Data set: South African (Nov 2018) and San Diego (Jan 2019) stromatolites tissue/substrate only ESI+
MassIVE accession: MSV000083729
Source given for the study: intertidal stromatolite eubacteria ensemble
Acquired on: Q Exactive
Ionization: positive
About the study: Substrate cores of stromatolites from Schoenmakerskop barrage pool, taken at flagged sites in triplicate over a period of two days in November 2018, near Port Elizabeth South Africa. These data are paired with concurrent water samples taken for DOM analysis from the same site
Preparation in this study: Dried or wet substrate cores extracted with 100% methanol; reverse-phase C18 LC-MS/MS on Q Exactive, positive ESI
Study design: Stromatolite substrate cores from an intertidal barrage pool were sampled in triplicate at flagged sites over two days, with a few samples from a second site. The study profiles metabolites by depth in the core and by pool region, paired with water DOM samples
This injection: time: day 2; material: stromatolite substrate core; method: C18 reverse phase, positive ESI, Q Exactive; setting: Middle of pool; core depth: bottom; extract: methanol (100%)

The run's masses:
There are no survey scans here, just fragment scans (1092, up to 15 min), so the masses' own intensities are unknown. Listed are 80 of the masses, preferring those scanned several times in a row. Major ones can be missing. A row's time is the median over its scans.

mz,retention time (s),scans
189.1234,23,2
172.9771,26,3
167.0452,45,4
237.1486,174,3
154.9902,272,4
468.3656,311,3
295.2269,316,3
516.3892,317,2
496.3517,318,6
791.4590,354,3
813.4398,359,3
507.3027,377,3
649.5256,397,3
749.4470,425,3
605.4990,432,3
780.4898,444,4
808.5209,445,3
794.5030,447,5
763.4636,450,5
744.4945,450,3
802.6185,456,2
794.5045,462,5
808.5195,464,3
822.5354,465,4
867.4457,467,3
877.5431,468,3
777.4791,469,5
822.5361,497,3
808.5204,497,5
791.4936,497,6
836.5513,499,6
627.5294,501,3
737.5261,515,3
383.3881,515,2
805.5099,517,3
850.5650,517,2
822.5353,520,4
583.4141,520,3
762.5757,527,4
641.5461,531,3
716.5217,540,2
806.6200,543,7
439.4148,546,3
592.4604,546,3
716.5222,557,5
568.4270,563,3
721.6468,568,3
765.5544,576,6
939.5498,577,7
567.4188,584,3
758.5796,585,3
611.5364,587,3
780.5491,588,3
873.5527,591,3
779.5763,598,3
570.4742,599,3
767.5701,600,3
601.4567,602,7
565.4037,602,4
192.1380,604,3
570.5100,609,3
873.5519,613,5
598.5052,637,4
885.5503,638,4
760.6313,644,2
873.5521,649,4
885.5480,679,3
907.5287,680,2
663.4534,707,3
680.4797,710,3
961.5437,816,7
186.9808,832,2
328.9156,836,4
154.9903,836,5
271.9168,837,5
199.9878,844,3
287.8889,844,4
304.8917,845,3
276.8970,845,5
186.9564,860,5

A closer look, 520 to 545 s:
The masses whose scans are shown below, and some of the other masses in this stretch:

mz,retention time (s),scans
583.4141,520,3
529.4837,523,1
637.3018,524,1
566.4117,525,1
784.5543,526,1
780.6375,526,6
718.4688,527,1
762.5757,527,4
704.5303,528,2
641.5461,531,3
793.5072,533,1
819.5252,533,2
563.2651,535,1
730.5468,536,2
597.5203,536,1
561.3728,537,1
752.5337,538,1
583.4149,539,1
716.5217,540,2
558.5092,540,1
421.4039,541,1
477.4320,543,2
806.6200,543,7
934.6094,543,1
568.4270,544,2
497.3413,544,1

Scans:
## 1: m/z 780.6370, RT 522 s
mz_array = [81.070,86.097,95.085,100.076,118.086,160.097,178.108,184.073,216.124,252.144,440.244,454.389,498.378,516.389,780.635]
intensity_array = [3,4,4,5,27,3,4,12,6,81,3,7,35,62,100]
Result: Tentative composition C46H86NO8+. (p = 0.62).
Fragment ions:
  780.635: C46H86NO8+ precursor
  516.389: C28H54NO7+
  498.378: C28H52NO6+
  454.389: C27H52NO4+
  252.144: C10H22NO6+
  216.124: C10H18NO4+
  178.108: C7H16NO4+
  118.086: C5H12NO2+
  100.076: C5H10NO+
  95.085: C7H11+
  86.097: C5H12N+

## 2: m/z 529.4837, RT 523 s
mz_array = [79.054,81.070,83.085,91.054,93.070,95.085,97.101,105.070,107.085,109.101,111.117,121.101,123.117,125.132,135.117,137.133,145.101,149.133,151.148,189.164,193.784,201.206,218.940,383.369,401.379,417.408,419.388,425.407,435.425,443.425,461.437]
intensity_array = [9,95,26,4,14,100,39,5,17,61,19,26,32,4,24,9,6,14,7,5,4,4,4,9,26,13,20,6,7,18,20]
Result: C32H65O5+; most likely C32H64O5 as [M+H]+. No structure assigned. (p = 0.91).
Fragment ions:
  461.437: C31H57O2+
  443.425: C31H55O+
  417.408: C29H53O+
  189.164: C14H21+
  151.148: C11H19+
  149.133: C11H17+
  145.101: C11H13+
  137.133: C10H17+
  135.117: C10H15+
  125.132: C9H17+
  123.117: C9H15+
  121.101: C9H13+
  111.117: C8H15+
  109.101: C8H13+
  107.085: C8H11+
  105.070: C8H9+
  97.101: C7H13+
  95.085: C7H11+
  93.070: C7H9+
  91.054: C7H7+
  83.085: C6H11+
  81.070: C6H9+
  79.054: C6H7+

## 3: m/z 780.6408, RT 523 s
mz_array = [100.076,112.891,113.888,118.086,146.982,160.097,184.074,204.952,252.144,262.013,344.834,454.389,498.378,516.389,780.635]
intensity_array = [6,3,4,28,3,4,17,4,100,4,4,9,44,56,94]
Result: Low-mass fragments fit 118.086 C5H12NO2+, 100.076 C5H10NO+.

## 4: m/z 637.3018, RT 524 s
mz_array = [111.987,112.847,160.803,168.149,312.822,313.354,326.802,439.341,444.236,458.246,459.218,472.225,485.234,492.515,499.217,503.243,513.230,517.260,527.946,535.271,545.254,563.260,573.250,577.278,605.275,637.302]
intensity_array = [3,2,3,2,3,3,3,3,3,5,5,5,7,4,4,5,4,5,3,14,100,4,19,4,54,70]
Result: C37H41N4O6+; most likely C37H40N4O6 as [M+H]+. No structure assigned. (p = 0.98).
Possible structures for C37H40N4O6 [M+H]+ (probability):
  C=Cc1c(C)c2cc3nc(c(CC(=O)OC)c4nc(cc5[nH]c(cc1[nH]2)c(C)c5CC)C(C)=C4C(=O)OC)C(=CCC(=O)OC)C3C, p=26%
  C=Cc1c(C)c2cc3nc(c(CCC(=O)OC)c4nc(cc5[nH]c(cc1[nH]2)c(C)c5CC)C(C)=C4C(=O)OC)C(CCC(=O)O)=C3C, p=3%
  other, p=71%
Fragment ions:
  637.302: C37H41N4O6+ precursor
  605.275: C36H37N4O5+ loss of CH4O
  577.278: C35H37N4O4+ loss of C2H4O2
  573.250: C35H33N4O4+
  545.254: C34H33N4O3+ loss of C3H8O3
  535.271: C33H35N4O3+

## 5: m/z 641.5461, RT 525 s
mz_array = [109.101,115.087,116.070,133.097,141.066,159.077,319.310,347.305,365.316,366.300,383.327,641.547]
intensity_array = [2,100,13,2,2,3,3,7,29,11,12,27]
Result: C37H73N2O6+; most likely C37H72N2O6 as [M+H]+. No structure assigned. (p = 0.91).
Possible structures for C37H72N2O6 [M+H]+ (probability):
  CC(C)CCCCCCCCCCCC(CC(=O)NC(CCCN)C(=O)O)OC(=O)CC(O)CCCCCCCCCC(C)C (in silico), p=12%
  CC(C)CCCCCCCCCCCC(O)CC(=O)NC(CCCN)C(=O)OC(CCCCCCCCCC(C)C)CC(=O)O (in silico), p=4%
  other, p=84%
Fragment ions:
  641.547: C37H73N2O6+ precursor
  383.327: C22H43N2O3+
  366.300: C22H40NO3+
  365.316: C22H41N2O2+
  347.305: C22H39N2O+
  116.070: C5H10NO2+
  115.087: C5H11N2O+

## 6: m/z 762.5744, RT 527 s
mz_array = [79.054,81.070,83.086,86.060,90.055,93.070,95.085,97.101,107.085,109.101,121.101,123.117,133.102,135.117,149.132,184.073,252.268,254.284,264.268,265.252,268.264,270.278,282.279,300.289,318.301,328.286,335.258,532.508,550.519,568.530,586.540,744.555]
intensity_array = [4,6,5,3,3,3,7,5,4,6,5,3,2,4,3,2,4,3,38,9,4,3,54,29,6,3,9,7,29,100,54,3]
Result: Tentative composition C41H80NO11+. (p = 0.54).
Fragment ions:
  586.540: C35H72NO5+
  568.530: C35H70NO4+
  550.519: C35H68NO3+
  532.508: C35H66NO2+
  335.258: C21H35O3+
  318.301: C18H40NO3+
  300.289: C18H38NO2+
  282.279: C18H36NO+
  265.252: C18H33O+
  264.268: C18H34N+
  252.268: C17H34N+
  121.101: C9H13+
  109.101: C8H13+
  97.101: C7H13+
  95.085: C7H11+
  83.086: C6H11+
  81.070: C6H9+
  79.054: C6H7+

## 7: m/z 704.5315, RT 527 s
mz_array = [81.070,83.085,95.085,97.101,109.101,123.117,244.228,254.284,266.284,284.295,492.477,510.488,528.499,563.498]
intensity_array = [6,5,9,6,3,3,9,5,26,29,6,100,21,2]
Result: Tentatively Alpha-Galactouronosylceramide II, CCCCCCCCCCCCCCCC(O)C(COC1OC(C(=O)O)C(O)C(O)C1O)NC(=O)C(O)CCCCCCCCCCCC or a related isomer (C38H73NO10, [M+H]+). (p = 0.69).
Fragment ions:
  528.499: C32H66NO4+
  510.488: C32H64NO3+
  492.477: C32H62NO2+
  284.295: C18H38NO+
  266.284: C18H36N+
  254.284: C17H36N+
  244.228: C14H30NO2+
  97.101: C7H13+
  95.085: C7H11+
  83.085: C6H11+
  81.070: C6H9+

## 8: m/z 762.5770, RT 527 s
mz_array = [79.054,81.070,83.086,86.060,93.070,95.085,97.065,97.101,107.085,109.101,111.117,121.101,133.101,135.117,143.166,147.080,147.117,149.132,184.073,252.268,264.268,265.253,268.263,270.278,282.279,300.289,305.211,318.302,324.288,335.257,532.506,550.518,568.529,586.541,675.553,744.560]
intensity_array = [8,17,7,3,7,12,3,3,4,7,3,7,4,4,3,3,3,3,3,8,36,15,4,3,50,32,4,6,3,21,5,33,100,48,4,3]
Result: Tentative composition C41H80NO11+. (p = 0.54).
Fragment ions:
  586.541: C35H72NO5+
  568.529: C35H70NO4+
  550.518: C35H68NO3+
  532.506: C35H66NO2+
  335.257: C21H35O3+
  305.211: C19H29O3+
  300.289: C18H38NO2+
  282.279: C18H36NO+
  268.263: C17H34NO+
  265.253: C18H33O+
  264.268: C18H34N+
  252.268: C17H34N+
  135.117: C10H15+
  133.101: C10H13+
  121.101: C9H13+
  109.101: C8H13+
  95.085: C7H11+
  93.070: C7H9+
  83.086: C6H11+
  81.070: C6H9+
  79.054: C6H7+

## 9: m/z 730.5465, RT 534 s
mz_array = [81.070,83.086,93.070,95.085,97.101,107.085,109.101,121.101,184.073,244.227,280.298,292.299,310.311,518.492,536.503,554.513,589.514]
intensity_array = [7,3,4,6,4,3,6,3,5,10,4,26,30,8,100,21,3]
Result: C40H76NO10+; most likely C40H75NO10 as [M+H]+. No structure assigned. (p = 0.98). Class: Sphingolipids.
Possible structures for C40H75NO10 [M+H]+ (probability):
  CCCCCCC=CCCCCCCCCCC(O)C(COC1OC(C(=O)O)C(O)C(O)C1O)NC(=O)C(O)CCCCCCCCCCCC, p=45%
  other, p=55%
Fragment ions:
  554.513: C34H68NO4+
  536.503: C34H66NO3+
  518.492: C34H64NO2+
  310.311: C20H40NO+
  292.299: C20H38N+
  244.227: C14H30NO2+
  109.101: C8H13+
  95.085: C7H11+
  81.070: C6H9+

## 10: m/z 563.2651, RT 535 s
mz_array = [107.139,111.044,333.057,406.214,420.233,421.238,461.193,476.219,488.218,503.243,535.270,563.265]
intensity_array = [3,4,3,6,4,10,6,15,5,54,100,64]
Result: Tentative composition C34H35N4O4+. (p = 0.82).
Possible structures for C34H34N4O4 [M+H]+ (probability):
  C=CC1=C(C)c2cc3[nH]c(cc4nc(cc5[nH]c(cc1n2)c(C)c5CCC(=O)O)C(CCOC=O)=C4C)c(C)c3C=C, p=20%
  other, p=80%
Fragment ions:
  563.265: C34H35N4O4+ precursor
  535.270: C33H35N4O3+ loss of CO
  503.243: C32H31N4O2+ loss of C2H4O2
  476.219: C30H28N4O2+•
  420.233: C30H30NO+

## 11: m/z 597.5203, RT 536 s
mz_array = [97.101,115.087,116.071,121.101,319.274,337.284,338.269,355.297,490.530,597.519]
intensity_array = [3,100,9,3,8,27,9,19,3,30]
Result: C35H69N2O5+; most likely C35H68N2O5 as [M+H]+. No structure assigned. (p = 0.98). Class: Carboxylic acids and derivatives.
Possible structures for C35H68N2O5 [M+H]+ (probability):
  CCCCCCCCCCCCC(CC(=O)NC(CCCN)C(=O)O)OC(=O)CCCCCCCCCCCC(C)C (in silico), p=7%
  CC(C)CCCCCCCCCCCC(=O)OC(CCCCCCCCCC(C)C)CC(=O)NC(CCCN)C(=O)O (in silico), p=5%
  other, p=88%
Fragment ions:
  597.519: C35H69N2O5+ precursor
  355.297: C20H39N2O3+
  338.269: C20H36NO3+
  337.284: C20H37N2O2+
  319.274: C20H35N2O+
  116.071: C5H10NO2+
  115.087: C5H11N2O+

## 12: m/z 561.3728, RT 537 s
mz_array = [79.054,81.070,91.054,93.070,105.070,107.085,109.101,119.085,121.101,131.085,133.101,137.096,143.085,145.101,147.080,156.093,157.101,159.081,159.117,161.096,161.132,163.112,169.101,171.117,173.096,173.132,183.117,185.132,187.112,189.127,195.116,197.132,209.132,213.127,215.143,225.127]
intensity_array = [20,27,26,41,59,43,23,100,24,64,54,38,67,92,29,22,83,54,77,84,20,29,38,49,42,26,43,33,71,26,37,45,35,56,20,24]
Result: Tentative composition C40H49O2+. (p = 0.78).
Fragment ions:
  225.127: C16H17O+
  215.143: C15H19O+
  213.127: C15H17O+
  209.132: C16H17+
  197.132: C15H17+
  195.116: C15H15+
  189.127: C13H17O+
  187.112: C13H15O+
  185.132: C14H17+
  183.117: C14H15+
  173.132: C13H17+
  173.096: C12H13O+
  171.117: C13H15+
  169.101: C13H13+
  163.112: C11H15O+
  161.132: C12H17+
  161.096: C11H13O+
  159.117: C12H15+
  159.081: C11H11O+
  157.101: C12H13+
  156.093: C12H12+•
  147.080: C10H11O+
  145.101: C11H13+
  143.085: C11H11+
  137.096: C9H13O+
  133.101: C10H13+
  131.085: C10H11+
  121.101: C9H13+
  119.085: C9H11+
  109.101: C8H13+
  107.085: C8H11+
  105.070: C8H9+
  93.070: C7H9+
  91.054: C7H7+
  81.070: C6H9+
  79.054: C6H7+

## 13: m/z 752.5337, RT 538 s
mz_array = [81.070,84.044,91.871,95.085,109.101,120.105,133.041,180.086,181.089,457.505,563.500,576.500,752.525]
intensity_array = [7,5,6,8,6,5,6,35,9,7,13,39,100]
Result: Precursor loses C6H8O6 to 576.500. Low-mass fragments fit 109.101 C8H13+, 95.085 C7H11+, 84.044 C4H6NO+, 81.070 C6H9+.

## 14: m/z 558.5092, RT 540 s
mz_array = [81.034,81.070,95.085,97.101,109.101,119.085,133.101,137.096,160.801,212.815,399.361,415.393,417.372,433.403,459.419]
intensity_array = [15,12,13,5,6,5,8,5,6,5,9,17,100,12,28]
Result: Tentative composition C33H68NO5+. A better scan would help confirm this. Some main peaks are unassigned, so the spectrum may be mixed.

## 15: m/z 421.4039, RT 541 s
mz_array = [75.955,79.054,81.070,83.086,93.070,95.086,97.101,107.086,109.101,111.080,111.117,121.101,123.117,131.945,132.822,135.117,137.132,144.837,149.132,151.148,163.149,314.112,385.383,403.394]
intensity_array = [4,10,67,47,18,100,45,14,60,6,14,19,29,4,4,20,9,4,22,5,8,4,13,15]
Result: The ion is C28H53O2+. (p = 0.99).
Fragment ions:
  403.394: C28H51O+ loss of H2O
  385.383: C28H49+ loss of 2 H2O
  163.149: C12H19+
  151.148: C11H19+
  149.132: C11H17+
  137.132: C10H17+
  135.117: C10H15+
  123.117: C9H15+
  121.101: C9H13+
  111.117: C8H15+
  111.080: C7H11O+
  109.101: C8H13+
  107.086: C8H11+
  97.101: C7H13+
  95.086: C7H11+
  93.070: C7H9+
  83.086: C6H11+
  81.070: C6H9+
  79.054: C6H7+

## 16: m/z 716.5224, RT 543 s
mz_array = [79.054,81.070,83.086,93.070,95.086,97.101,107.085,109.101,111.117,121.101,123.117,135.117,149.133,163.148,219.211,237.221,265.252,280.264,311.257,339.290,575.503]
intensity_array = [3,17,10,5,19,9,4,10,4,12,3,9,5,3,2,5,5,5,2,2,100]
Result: Fragments are those of a phosphatidylethanolamine. Mass fits PE 34:2, C39H74NO8P, as [M+H]+.
Fragment ions:
  575.503: C37H67O4+
  280.264: C18H34NO+
  265.252: C18H33O+
  237.221: C16H29O+
  149.133: C11H17+
  135.117: C10H15+
  121.101: C9H13+
  109.101: C8H13+
  97.101: C7H13+
  95.086: C7H11+
  93.070: C7H9+
  83.086: C6H11+
  81.070: C6H9+

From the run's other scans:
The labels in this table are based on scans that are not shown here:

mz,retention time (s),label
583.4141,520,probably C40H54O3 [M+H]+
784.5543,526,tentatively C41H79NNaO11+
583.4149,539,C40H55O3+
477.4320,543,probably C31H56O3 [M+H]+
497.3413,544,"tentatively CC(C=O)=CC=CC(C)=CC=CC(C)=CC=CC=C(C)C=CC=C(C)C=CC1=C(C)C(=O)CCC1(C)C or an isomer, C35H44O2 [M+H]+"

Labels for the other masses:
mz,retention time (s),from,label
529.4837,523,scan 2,probably C32H64O5 [M+H]+
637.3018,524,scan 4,probably C37H40N4O6 [M+H]+
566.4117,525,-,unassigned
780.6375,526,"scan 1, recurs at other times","tentatively C46H86NO8+ (perhaps background, or a peak's tail)"
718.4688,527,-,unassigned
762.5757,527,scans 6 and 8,tentatively C41H80NO11+
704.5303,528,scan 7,"tentatively Alpha-Galactouronosylceramide II or an isomer, C38H73NO10 [M+H]+"
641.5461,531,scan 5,probably C37H72N2O6 [M+H]+
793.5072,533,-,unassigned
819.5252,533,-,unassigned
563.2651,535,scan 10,tentatively C34H35N4O4+
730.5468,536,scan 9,probably C40H75NO10 [M+H]+
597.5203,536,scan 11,probably C35H68N2O5 [M+H]+
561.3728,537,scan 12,tentatively C40H49O2+
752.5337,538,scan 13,unassigned
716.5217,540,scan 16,"PE 34:2, C39H74NO8P [M+H]+"
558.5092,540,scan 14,tentatively C33H68NO5+ (the spectrum may be mixed)
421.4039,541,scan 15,C28H53O2+
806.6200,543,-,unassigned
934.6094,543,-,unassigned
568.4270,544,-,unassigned